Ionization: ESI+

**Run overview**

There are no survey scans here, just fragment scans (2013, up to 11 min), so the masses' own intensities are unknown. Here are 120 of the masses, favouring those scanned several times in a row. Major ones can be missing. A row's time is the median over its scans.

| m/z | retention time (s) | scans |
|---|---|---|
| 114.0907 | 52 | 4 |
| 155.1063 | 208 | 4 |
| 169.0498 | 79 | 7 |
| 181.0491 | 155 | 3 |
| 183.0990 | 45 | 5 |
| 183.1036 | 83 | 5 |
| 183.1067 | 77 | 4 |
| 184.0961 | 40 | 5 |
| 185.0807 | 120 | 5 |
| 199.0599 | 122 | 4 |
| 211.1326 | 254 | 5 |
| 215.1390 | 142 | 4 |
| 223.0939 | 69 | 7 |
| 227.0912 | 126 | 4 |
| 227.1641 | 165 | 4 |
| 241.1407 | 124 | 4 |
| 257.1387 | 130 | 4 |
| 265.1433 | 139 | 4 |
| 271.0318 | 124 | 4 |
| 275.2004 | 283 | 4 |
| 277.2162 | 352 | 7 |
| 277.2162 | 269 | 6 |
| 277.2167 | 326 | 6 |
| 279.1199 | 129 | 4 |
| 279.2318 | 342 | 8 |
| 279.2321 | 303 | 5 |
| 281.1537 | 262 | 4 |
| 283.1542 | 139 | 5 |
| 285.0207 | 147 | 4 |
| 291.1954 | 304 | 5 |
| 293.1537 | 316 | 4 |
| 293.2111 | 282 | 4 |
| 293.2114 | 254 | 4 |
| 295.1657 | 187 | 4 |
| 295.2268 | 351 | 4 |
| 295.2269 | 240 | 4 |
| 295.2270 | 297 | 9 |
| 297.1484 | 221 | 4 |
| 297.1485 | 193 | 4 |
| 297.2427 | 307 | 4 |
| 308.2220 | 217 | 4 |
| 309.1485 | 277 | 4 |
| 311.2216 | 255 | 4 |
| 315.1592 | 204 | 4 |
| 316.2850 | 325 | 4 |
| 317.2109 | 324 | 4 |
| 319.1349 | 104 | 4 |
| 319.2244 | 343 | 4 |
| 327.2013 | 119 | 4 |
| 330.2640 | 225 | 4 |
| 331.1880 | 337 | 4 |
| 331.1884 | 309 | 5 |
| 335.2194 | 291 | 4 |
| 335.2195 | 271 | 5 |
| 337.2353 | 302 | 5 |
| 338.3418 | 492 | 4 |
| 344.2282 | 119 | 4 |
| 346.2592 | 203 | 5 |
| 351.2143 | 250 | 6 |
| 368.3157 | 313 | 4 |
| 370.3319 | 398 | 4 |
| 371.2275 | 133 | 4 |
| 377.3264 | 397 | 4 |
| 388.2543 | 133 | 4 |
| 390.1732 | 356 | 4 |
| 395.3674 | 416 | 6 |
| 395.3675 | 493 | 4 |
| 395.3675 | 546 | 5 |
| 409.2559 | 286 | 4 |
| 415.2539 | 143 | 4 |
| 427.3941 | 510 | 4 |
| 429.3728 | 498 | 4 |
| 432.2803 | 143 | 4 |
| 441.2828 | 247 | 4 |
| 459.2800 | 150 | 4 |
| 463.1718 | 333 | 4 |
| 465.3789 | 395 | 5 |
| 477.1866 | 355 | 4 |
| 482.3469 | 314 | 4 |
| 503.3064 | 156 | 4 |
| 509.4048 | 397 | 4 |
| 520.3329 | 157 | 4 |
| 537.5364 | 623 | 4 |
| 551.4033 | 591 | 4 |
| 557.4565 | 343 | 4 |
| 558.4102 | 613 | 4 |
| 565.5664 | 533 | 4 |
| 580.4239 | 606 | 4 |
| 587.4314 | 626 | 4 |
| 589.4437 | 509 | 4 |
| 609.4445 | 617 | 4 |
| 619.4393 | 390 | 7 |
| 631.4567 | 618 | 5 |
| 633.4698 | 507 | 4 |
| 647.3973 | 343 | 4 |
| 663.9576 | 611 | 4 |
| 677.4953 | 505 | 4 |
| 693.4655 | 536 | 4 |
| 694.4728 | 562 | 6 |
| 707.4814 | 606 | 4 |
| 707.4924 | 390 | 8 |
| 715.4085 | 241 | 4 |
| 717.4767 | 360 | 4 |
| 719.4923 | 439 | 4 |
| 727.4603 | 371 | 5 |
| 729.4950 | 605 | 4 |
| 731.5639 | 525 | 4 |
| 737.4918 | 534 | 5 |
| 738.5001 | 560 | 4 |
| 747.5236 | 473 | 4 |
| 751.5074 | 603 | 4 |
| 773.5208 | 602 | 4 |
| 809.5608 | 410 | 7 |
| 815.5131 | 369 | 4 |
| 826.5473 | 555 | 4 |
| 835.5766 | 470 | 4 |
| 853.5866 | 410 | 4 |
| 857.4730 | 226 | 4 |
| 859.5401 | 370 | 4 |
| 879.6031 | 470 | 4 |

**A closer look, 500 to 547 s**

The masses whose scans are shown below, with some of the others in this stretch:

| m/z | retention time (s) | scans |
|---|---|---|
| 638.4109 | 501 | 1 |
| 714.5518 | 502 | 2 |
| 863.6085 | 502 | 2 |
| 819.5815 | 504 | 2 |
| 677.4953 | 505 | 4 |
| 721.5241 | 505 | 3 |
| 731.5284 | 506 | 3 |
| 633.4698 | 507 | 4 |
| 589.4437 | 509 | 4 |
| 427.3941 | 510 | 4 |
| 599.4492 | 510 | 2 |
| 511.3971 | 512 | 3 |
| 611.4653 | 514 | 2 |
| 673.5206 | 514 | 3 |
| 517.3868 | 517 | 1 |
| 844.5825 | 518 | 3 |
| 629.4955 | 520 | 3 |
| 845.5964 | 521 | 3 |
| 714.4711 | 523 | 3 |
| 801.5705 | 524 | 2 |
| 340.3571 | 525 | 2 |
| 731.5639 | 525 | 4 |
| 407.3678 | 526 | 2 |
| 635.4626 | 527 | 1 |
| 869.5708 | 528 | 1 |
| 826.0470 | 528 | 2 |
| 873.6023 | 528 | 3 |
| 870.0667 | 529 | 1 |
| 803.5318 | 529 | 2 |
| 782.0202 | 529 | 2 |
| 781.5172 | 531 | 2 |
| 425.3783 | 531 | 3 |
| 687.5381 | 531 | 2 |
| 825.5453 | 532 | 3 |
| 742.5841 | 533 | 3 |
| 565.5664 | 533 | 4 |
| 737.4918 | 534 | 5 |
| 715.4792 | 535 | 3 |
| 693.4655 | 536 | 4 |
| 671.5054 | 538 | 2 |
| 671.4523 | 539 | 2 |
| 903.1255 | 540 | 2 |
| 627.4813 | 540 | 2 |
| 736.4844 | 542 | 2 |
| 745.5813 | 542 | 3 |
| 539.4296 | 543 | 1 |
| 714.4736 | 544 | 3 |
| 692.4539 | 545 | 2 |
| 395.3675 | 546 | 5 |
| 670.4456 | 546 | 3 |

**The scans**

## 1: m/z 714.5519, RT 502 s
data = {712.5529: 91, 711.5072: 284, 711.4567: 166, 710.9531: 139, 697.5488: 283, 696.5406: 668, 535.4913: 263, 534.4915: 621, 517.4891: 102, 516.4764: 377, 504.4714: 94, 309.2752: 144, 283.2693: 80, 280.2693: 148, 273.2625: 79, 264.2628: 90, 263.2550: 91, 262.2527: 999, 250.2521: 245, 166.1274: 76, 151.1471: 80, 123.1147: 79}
Ion C40H76NO9+, likely [M+H]+ of C40H75NO9; structure open. (p = 0.80). Likely class: Sphingolipids. This scan alone may not settle the call.
Annotated peaks:
- 696.5406 C40H74NO8+ (H2O lost)
- 516.4764 C34H62NO2+
- 262.2527 C18H32N+
- 250.2521 C17H32N+
- 151.1471 C11H19+

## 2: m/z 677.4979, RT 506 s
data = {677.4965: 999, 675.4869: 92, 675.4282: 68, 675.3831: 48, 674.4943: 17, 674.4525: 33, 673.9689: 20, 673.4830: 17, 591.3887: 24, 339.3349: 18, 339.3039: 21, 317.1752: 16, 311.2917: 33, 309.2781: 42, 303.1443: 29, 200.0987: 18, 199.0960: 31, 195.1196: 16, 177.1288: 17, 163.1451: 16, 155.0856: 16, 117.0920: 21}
Best ion formula, uncertain: C40H69O8+.

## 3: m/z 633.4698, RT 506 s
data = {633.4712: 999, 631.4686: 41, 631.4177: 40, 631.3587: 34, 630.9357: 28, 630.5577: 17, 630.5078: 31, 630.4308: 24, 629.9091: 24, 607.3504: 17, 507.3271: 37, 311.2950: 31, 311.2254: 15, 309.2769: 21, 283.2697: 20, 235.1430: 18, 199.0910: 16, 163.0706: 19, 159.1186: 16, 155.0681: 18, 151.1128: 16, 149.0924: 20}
Best ion formula, uncertain: C38H65O7+. This scan alone may not settle the call.

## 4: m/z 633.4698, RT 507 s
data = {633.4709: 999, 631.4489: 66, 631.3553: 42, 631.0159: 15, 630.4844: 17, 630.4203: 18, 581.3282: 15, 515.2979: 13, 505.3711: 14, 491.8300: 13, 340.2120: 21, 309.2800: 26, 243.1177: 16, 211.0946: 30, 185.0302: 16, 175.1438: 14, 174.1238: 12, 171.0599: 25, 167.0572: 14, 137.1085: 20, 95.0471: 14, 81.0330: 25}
Best ion formula, uncertain: C38H65O7+. This scan alone may not settle the call.

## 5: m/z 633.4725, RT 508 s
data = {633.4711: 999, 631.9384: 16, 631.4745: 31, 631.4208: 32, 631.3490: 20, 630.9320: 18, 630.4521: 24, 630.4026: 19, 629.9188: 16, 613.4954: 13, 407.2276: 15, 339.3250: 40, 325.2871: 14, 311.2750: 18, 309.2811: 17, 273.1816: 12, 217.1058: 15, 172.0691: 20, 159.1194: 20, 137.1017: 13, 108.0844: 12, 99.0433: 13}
Best ion formula, uncertain: C38H65O7+.

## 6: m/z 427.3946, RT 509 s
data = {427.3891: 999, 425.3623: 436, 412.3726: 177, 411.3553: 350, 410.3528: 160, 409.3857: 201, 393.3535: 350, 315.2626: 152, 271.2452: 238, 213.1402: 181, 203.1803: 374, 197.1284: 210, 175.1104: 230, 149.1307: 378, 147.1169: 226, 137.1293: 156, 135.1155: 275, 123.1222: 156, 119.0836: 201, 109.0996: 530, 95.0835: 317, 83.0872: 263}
Ion formula C30H51O+; adduct and structure open. This scan alone may not settle the call. Some main peaks are unassigned, so the spectrum may be mixed.

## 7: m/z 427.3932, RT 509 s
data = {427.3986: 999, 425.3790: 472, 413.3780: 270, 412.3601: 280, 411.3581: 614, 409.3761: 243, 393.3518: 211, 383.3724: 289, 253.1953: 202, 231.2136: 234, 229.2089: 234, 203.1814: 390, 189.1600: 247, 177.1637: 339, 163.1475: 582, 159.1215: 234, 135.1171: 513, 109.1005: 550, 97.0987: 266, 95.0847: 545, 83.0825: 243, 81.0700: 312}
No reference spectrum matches. No formula scored well. By mass alone: 163.1475 C12H19+, 109.1005 C8H13+, 95.0847 C7H11+, 81.0700 C6H9+.

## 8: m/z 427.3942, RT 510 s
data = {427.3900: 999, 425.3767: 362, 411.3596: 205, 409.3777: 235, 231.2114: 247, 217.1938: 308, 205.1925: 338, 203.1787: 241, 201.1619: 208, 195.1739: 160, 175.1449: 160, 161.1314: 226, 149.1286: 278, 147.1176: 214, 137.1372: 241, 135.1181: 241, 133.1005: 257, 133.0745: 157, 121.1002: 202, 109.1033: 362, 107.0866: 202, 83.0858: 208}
Ion formula C30H51O+; adduct and structure open.

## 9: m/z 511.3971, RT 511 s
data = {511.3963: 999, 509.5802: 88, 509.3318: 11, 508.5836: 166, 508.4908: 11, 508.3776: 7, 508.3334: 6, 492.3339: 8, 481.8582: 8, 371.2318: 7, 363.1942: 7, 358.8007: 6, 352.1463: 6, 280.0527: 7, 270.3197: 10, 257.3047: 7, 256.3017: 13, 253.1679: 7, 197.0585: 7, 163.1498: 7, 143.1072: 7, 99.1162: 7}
Ion formula C28H56NaO6+; adduct and structure open. Another ion of the same compound would help confirm this.

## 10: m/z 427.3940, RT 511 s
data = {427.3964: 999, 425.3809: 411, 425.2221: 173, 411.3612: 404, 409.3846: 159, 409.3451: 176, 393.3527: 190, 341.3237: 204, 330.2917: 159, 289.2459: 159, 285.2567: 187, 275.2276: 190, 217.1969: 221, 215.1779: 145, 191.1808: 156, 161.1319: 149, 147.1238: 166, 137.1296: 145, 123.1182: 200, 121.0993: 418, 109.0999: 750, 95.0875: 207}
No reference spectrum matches. No formula scored well. By mass alone: 161.1319 C12H17+, 147.1238 C5H15N4O+.

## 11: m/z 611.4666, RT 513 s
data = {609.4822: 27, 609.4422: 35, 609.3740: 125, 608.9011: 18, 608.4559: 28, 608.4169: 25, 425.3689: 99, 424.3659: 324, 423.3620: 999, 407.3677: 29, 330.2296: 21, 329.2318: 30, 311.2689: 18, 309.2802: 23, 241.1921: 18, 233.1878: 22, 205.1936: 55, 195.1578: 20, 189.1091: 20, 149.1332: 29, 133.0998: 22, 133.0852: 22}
Ion C39H63O5+, likely [M+H]+ of C39H62O5; structure open. (p = 0.81). Likely class: Prenol lipids. This scan alone may not settle the call.
Annotated peaks:
- 423.3620 C30H47O+
- 205.1936 C15H25+

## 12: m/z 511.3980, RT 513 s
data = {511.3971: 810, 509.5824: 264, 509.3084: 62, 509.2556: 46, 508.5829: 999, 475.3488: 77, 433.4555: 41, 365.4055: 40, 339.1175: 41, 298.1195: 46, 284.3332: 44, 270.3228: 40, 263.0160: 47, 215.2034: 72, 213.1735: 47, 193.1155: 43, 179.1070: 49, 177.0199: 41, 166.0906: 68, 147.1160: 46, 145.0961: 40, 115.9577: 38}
Best ion formula, uncertain: C28H56NaO6+. Another ion of the same compound would help confirm this. Some main peaks are unassigned, so the spectrum may be mixed.

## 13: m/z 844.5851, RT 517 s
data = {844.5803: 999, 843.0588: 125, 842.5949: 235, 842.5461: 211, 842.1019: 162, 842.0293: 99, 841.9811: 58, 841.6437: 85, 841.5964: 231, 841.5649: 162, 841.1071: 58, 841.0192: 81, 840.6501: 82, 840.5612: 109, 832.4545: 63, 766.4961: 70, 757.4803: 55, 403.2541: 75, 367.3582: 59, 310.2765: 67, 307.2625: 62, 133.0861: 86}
Best ion formula, uncertain: C47H84NNaO8P+. Another ion of the same compound would help confirm this.

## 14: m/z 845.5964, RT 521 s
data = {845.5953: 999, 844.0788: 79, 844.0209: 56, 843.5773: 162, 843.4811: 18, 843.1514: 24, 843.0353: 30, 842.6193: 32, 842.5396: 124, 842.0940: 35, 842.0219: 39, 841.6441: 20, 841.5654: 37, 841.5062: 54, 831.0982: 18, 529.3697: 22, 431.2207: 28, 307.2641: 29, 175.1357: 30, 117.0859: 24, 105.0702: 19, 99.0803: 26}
Best ion formula, uncertain: C44H86NaO13+. This scan alone may not settle the call.

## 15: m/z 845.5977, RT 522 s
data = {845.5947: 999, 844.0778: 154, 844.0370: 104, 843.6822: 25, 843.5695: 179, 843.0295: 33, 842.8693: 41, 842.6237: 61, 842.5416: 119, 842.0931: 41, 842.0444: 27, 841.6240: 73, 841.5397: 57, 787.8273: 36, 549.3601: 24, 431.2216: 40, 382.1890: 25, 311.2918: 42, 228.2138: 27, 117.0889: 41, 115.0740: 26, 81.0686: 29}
Best ion formula, uncertain: C44H86NaO13+. This scan alone may not settle the call.

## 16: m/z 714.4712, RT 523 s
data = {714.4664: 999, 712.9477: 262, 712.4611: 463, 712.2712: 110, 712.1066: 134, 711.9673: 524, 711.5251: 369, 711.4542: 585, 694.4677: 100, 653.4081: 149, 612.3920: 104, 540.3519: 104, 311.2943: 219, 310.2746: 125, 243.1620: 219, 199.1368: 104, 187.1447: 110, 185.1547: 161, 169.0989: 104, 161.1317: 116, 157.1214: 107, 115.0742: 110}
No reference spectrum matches. No formula scored well. By mass alone: 161.1317 C12H17+, 157.1214 C9H17O2+.

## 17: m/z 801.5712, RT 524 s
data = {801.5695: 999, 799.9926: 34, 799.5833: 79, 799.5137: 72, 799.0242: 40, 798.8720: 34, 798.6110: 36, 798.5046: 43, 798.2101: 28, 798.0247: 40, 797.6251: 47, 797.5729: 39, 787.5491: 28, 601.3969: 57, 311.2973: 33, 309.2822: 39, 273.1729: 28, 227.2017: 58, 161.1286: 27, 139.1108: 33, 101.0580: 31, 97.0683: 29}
Best ion formula, uncertain: C42H82NaO12+. This scan alone may not settle the call.

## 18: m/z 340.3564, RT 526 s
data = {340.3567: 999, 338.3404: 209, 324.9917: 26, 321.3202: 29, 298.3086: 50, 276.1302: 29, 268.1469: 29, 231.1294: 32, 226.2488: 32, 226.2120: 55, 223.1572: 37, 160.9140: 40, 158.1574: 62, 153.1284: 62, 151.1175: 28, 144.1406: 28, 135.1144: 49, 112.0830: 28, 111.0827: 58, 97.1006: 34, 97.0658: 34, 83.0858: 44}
Best ion formula, uncertain: C22H46NO+. This scan alone may not settle the call.

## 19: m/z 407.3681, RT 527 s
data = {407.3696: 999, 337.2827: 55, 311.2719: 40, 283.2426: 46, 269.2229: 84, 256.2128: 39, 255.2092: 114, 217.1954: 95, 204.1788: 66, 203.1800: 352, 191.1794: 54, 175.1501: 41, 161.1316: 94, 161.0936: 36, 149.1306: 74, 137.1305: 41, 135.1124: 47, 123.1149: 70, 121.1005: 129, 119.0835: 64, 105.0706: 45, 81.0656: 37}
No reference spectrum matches. No formula scored well. By mass alone: 161.1316 C12H17+, 135.1124 C5H15N2O2+, 121.1005 C9H13+.

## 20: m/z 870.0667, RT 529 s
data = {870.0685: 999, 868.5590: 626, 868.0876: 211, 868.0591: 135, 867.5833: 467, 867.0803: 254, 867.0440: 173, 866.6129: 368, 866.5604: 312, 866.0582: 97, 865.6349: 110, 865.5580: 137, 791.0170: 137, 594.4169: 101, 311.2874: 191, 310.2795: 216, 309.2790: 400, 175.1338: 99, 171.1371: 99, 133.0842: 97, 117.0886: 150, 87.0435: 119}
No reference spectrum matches. No formula scored well. By mass alone: 171.1371 C10H19O2+, 87.0435 C4H7O2+.

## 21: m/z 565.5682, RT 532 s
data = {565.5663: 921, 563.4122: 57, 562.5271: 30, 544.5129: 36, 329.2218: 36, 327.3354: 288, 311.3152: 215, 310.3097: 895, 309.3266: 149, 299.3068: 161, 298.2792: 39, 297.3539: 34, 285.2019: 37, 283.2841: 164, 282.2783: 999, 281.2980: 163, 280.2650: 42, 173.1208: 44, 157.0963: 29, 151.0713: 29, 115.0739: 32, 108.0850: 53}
Likely N-[2-(hexadecanoylamino)ethyl]octadecanamide, CCCCCCCCCCCCCCCCCC(=O)NCCNC(=O)CCCCCCCCCCCCCCC or a close isomer (C36H72N2O2, [M+H]+). (p = 0.74). Likely class: Fatty Acyls. This scan alone may not settle the call.
Annotated peaks:
- 565.5663 C36H73N2O2+ precursor
- 327.3354 C20H43N2O+
- 310.3097 C20H40NO+
- 282.2783 C18H36NO+

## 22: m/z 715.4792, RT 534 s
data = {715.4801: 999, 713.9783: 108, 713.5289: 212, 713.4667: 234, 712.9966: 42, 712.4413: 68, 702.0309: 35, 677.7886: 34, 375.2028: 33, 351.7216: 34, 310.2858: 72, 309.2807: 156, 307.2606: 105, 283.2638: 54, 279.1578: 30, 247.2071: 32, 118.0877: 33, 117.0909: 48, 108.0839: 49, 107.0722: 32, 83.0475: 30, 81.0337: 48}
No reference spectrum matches. No formula scored well. By mass alone: 117.0909 C6H13O2+, 81.0337 C5H5O+.

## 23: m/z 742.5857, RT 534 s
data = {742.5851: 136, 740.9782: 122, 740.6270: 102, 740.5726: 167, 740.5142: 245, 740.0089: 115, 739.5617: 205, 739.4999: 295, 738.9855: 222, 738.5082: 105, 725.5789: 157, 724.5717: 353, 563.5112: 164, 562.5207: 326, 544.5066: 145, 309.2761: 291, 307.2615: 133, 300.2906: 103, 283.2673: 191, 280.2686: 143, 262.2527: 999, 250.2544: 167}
Ion formula C42H80NO9+; adduct and structure open. This scan alone may not settle the call.

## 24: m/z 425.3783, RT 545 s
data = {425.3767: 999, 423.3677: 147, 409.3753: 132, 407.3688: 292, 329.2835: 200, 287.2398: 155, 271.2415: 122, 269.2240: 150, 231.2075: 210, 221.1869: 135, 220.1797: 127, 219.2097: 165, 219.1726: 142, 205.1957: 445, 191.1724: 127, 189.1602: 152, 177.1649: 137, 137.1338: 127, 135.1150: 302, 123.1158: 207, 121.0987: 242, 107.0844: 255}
Best ion formula, uncertain: C30H49O+.

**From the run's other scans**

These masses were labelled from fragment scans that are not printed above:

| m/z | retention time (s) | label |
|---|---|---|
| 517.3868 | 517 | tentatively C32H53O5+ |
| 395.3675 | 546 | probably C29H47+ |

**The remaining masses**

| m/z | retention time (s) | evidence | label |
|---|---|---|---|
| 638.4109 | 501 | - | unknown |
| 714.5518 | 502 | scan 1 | probably C40H75NO9 [M+H]+ |
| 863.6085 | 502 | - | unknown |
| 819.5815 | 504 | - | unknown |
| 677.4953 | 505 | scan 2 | tentatively C40H69O8+ |
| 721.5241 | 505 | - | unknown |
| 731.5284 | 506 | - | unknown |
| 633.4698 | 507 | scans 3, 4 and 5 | tentatively C38H65O7+ |
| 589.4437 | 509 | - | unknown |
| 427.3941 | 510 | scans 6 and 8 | probably C30H51O+ (the spectrum may be mixed) |
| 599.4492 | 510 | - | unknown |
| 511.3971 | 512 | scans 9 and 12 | probably C28H56NaO6+ |
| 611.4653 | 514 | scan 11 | probably C39H62O5 [M+H]+ |
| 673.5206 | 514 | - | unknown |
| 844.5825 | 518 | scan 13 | tentatively C47H84NNaO8P+ |
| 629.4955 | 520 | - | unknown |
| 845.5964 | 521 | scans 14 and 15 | tentatively C44H86NaO13+ |
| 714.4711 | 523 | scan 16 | unknown |
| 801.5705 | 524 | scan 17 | tentatively C42H82NaO12+ |
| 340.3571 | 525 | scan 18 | tentatively C22H46NO+ |
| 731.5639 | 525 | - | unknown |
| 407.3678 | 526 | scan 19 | unknown |
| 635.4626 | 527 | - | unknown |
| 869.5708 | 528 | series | likely a PEG-type polymer or detergent, one of a series with steps of C2H4O |
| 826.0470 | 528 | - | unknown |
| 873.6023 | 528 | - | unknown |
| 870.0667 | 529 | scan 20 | unknown |
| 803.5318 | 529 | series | likely a PEG-type polymer or detergent, one of a series with steps of C2H4O |
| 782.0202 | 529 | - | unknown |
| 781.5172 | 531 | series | likely a PEG-type polymer or detergent, one of a series with steps of C2H4O |
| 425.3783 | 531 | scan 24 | tentatively C30H49O+ |
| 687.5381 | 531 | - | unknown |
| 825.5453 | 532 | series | likely a PEG-type polymer or detergent, one of a series with steps of C2H4O |
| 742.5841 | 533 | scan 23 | probably C42H80NO9+ |
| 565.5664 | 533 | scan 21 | likely N-[2-(hexadecanoylamino)ethyl]octadecanamide or an isomer, C36H72N2O2 [M+H]+, usually a lab contaminant |
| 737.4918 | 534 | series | likely a PEG-type polymer or detergent, one of a series with steps of C2H4O |
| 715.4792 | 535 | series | likely a PEG-type polymer or detergent, one of a series with steps of C2H4O |
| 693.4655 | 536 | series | likely a PEG-type polymer or detergent, one of a series with steps of C2H4O |
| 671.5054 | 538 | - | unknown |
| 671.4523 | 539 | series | likely a PEG-type polymer or detergent, one of a series with steps of C2H4O |
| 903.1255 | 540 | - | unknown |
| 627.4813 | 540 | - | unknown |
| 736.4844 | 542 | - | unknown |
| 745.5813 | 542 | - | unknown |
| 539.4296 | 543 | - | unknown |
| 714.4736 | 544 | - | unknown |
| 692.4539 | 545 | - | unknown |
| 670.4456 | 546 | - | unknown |